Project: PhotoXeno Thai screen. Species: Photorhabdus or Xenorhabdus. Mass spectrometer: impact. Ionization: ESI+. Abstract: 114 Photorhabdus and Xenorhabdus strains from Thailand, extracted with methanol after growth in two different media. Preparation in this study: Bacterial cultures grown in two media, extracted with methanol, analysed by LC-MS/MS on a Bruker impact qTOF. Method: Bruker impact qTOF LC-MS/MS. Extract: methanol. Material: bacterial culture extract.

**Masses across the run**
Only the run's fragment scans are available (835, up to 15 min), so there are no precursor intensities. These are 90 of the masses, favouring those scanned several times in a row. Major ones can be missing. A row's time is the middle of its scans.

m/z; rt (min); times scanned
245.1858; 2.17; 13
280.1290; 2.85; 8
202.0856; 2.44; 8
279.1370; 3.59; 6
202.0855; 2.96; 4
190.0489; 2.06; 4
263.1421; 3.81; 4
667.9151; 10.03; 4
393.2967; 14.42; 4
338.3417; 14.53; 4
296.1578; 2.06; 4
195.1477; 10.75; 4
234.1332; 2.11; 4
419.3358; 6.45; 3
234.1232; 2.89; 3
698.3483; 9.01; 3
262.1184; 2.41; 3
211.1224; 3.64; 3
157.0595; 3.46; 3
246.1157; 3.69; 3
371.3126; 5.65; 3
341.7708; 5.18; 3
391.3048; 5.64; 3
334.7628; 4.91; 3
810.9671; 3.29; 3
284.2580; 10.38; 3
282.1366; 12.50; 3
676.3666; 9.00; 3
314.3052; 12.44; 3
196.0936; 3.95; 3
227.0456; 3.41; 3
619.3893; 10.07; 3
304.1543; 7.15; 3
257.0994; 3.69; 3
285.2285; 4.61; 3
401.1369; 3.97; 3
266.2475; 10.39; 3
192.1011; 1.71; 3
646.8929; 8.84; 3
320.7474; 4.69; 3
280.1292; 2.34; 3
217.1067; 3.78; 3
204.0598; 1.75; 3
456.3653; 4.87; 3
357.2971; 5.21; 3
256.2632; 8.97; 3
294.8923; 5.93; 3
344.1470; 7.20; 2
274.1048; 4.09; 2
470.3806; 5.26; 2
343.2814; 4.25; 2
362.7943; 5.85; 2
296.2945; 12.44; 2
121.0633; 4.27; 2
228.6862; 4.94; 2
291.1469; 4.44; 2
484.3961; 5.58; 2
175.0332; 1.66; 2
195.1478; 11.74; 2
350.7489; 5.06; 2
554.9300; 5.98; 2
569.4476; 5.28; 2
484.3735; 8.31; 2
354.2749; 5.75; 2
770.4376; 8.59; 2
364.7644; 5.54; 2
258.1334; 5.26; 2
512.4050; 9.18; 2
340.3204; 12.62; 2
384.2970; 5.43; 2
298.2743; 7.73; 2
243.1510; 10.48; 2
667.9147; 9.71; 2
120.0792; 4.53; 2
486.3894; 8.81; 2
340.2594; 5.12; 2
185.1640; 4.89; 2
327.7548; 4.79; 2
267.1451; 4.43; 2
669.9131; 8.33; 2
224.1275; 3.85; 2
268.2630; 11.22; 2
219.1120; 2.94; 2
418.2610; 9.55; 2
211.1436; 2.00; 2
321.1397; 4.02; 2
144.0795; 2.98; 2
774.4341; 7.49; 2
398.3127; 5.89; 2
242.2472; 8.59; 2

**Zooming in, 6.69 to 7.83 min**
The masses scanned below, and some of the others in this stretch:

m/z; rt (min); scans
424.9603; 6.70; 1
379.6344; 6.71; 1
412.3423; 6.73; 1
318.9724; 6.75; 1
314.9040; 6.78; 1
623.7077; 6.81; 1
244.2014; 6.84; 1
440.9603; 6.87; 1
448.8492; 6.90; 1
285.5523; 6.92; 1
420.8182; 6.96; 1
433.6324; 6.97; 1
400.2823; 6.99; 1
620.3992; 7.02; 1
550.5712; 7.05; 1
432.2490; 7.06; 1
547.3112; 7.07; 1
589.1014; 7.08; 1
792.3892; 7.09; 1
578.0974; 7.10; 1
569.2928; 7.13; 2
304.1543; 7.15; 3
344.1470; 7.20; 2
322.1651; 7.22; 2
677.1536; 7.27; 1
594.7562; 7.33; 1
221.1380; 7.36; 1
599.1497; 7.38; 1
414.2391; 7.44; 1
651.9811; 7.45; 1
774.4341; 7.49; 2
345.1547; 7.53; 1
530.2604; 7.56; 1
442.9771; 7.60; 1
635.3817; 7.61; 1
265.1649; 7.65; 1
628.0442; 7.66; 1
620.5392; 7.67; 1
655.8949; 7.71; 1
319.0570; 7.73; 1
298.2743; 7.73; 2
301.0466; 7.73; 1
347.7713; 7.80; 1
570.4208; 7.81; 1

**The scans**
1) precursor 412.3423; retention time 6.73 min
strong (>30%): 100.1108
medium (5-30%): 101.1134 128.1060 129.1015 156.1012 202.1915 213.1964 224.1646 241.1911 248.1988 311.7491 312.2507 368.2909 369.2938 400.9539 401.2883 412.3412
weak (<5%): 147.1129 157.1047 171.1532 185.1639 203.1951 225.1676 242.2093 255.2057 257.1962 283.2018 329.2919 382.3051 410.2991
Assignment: Small ions: 100.1108 C6H14N+. Formula candidates: C24H46NO4+, score 0.29. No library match.

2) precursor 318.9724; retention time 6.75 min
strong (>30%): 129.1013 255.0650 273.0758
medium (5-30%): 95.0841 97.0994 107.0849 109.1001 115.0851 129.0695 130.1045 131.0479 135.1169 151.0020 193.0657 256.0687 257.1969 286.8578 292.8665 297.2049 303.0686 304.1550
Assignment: Small ions: 115.0851 C5H11N2O+, 97.0994 C7H13+. Formula: undetermined. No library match.

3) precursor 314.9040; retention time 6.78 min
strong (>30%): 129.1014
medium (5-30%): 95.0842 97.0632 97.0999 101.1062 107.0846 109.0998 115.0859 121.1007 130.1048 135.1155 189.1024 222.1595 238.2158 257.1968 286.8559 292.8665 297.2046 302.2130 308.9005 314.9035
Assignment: Small ions: 101.1062 C5H13N2+, 97.0999 C7H13+. Formula: undetermined. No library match.

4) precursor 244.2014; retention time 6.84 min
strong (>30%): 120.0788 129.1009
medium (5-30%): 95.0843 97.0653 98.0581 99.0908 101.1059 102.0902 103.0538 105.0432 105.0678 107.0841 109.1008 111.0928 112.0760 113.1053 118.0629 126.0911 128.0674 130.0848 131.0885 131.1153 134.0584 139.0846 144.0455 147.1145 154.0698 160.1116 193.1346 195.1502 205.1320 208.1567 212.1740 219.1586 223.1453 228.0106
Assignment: Precursor loses CH4O to 212.1740. Small ions: 113.1053 C6H13N2+, 111.0928 C6H11N2+, 101.1059 C5H13N2+, 99.0908 C5H11N2+. Formula candidates: C12H26N3O2+, score 0.11. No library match.

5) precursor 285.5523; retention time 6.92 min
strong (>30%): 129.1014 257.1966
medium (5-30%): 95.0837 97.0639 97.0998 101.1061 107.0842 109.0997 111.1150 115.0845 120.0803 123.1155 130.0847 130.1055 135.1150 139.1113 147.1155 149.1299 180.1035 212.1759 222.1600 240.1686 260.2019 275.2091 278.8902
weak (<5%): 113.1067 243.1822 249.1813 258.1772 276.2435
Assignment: Formula: undetermined. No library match.

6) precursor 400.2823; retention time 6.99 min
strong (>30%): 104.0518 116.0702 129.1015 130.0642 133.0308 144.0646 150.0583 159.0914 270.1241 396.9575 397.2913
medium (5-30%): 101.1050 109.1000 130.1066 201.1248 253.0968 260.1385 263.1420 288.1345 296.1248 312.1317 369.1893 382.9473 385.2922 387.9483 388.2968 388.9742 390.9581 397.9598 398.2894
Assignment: Tentative composition C20H38N3O5+. A better scan would help confirm this. Some main peaks are unassigned, so the spectrum may be mixed.

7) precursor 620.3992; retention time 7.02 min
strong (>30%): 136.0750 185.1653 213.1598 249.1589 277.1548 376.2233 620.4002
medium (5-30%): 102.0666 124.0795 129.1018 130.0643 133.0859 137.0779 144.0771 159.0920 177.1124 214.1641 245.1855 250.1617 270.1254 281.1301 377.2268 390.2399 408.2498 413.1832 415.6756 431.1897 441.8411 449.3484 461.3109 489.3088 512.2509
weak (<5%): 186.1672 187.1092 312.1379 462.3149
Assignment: C32H54N5O7+; most likely C32H53N5O7 as [M+H]+. No structure assigned. (p = 0.97).
Annotated peaks: 102.0666 C3H8N3O+; 129.1018 C6H13N2O+; 130.0643 C9H8N+; 136.0750 C8H10NO+; 159.0920 C10H11N2+; 185.1653 C10H21N2O+; 213.1598 C11H21N2O2+; 245.1855 C12H25N2O3+; 249.1589 C14H21N2O2+; 312.1379 C22H18NO+; 376.2233 C20H30N3O4+; 390.2399 C21H32N3O4+; 408.2498 C21H34N3O5+; 620.4002 C32H54N5O7+ precursor

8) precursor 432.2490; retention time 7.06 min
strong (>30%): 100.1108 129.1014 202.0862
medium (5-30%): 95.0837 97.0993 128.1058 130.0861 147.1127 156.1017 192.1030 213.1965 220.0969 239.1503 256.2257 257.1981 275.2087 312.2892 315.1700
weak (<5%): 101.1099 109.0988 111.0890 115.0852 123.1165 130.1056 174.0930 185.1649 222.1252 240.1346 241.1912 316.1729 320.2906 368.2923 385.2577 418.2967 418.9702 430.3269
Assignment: Small ions: 100.1108 C6H14N+, 97.0993 C7H13+. Formula candidates: C20H38N3O5S+, score 0.11. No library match.

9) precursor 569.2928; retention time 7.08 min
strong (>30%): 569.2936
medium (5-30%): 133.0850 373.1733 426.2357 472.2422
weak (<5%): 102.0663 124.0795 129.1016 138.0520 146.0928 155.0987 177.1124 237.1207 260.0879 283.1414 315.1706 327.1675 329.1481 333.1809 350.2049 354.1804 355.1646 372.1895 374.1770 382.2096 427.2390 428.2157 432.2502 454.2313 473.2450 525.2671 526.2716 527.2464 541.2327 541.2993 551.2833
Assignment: Precursor loses H2O to 551.2833, C3H6 to 527.2464. Formula candidates: C30H41N4O7+, score 0.13. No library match.

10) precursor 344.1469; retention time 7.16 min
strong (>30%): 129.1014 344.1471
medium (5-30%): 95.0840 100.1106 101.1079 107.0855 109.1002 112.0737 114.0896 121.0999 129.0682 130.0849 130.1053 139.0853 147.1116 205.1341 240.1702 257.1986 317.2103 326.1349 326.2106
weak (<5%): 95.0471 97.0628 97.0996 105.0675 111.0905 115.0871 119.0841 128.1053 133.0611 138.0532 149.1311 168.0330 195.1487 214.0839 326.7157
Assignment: Small ions: 107.0855 C8H11+, 101.1079 C5H13N2+, 100.1106 C6H14N+. Formula: undetermined. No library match.

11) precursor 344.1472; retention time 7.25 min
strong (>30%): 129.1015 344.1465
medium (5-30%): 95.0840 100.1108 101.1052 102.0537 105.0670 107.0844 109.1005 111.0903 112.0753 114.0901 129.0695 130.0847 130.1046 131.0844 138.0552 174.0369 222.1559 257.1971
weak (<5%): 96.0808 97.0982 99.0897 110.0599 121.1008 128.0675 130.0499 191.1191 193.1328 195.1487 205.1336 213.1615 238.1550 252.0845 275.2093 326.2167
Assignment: Small ions: 102.0537 C4H8NO2+, 101.1052 C5H13N2+, 100.1108 C6H14N+. Formula: undetermined. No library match.

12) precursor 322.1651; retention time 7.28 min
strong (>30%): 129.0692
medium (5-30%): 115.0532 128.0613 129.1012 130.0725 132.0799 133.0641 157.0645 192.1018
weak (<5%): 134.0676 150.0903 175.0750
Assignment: Formula: undetermined. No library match.

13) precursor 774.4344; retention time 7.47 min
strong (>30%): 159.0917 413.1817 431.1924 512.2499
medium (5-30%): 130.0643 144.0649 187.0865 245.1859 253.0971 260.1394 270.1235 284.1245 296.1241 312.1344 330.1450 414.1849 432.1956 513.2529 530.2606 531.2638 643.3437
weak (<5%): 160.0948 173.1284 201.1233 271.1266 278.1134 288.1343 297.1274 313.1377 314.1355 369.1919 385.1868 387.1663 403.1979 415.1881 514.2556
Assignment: C38H60N7O10+; most likely C38H59N7O10 as [M+H]+. No structure assigned. (p = 0.80).
Annotated peaks: 130.0643 C9H8N+; 144.0649 C6H10NO3+; 159.0917 C10H11N2+; 187.0865 C11H11N2O+; 530.2606 C26H36N5O7+

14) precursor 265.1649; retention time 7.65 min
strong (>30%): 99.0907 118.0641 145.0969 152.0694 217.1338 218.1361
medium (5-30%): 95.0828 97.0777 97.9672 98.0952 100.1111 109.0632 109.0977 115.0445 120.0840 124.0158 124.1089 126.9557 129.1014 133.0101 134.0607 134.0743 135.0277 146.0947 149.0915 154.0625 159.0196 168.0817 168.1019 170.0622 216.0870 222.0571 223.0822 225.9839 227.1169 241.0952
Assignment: Small ions: 100.1111 C6H14N+, 99.0907 C5H11N2+, 98.0952 C6H12N+. Formula: undetermined. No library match.

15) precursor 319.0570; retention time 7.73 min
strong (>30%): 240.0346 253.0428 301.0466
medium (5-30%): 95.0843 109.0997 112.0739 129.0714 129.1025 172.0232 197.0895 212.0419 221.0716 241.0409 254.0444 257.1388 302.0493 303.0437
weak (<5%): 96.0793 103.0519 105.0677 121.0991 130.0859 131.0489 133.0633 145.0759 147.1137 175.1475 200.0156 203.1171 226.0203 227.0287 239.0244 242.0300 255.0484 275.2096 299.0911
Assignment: Precursor loses H2O to 301.0466. Formula candidates: C11H15N2O7S+, score 0.33; C9H16N2NaO7S+, score 0.17. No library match.

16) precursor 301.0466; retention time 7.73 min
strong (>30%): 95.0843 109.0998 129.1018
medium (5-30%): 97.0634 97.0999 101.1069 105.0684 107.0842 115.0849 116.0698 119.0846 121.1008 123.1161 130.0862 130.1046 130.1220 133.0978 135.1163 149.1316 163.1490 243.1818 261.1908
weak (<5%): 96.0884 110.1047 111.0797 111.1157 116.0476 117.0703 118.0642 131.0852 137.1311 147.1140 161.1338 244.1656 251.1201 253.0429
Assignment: Small ions: 116.0698 C5H10NO2+, 115.0849 C5H11N2O+, 97.0999 C7H13+. Formula candidates: C13H15Cl2N2O2+, score 0.22. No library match.

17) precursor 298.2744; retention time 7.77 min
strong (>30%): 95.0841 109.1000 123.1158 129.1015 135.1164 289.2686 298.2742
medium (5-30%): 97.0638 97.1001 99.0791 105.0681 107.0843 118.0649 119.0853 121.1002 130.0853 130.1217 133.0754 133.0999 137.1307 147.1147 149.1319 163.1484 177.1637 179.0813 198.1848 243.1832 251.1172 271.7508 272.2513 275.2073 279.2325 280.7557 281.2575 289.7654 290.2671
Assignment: Tentative composition C18H36NO2+. (p = 0.58).
Annotated peaks: 95.0841 C7H11+; 97.0638 C6H9O+; 97.1001 C7H13+; 99.0791 C6H11O+ loss of C12H25NO; 105.0681 C8H9+; 107.0843 C8H11+; 109.1000 C8H13+ loss of C10H23NO2; 119.0853 C9H11+; 121.1002 C9H13+; 123.1158 C9H15+ loss of C9H21NO2; 130.0853 C6H12NO2+ loss of C12H24; 130.1217 C7H16NO+ loss of C11H20O; 133.0999 C10H13+; 135.1164 C10H15+; 137.1307 C10H17+ loss of C8H19NO2; 147.1147 C11H15+; 149.1319 C11H17+; 163.1484 C12H19+; 198.1848 C12H24NO+ loss of C6H12O; 298.2742 C18H36NO2+ precursor

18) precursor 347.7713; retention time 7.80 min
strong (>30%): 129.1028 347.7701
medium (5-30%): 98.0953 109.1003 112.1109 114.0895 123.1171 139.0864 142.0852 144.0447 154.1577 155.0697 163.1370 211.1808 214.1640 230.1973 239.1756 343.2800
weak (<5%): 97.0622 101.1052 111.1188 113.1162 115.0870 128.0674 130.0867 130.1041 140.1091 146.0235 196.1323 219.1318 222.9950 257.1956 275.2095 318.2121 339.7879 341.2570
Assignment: Small ions: 123.1171 C9H15+, 115.0870 C5H11N2O+, 112.1109 C7H14N+, 101.1052 C5H13N2+, 98.0953 C6H12N+. Formula: undetermined. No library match.

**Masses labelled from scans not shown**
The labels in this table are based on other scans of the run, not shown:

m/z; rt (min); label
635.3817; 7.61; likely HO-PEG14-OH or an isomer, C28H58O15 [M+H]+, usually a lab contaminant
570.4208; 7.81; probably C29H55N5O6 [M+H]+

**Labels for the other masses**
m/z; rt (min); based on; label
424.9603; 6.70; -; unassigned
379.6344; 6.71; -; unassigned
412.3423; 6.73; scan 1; unassigned
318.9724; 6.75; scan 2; unassigned
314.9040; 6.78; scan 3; unassigned
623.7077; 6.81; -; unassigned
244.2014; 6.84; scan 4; unassigned
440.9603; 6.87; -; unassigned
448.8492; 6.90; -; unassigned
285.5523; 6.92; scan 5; unassigned
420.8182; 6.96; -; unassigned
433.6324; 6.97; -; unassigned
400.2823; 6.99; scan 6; tentatively C20H38N3O5+ (the spectrum may be mixed)
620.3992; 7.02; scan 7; probably C32H53N5O7 [M+H]+
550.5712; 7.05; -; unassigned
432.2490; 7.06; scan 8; unassigned
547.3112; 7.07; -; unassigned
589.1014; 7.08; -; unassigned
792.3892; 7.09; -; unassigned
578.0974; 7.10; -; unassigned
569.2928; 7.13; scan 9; unassigned
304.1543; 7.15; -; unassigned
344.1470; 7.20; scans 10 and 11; unassigned
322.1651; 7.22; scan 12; unassigned
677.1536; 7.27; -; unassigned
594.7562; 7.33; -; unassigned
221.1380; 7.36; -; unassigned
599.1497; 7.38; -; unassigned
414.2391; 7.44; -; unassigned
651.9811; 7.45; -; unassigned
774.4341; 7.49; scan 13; probably C38H59N7O10 [M+H]+
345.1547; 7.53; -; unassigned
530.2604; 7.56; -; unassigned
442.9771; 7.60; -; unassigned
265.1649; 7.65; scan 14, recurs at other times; unassigned (perhaps background, or a peak's tail)
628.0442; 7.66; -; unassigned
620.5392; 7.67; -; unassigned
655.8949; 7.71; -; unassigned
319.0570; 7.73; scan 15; unassigned
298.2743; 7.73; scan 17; tentatively C18H36NO2+
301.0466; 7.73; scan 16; unassigned
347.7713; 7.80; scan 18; unassigned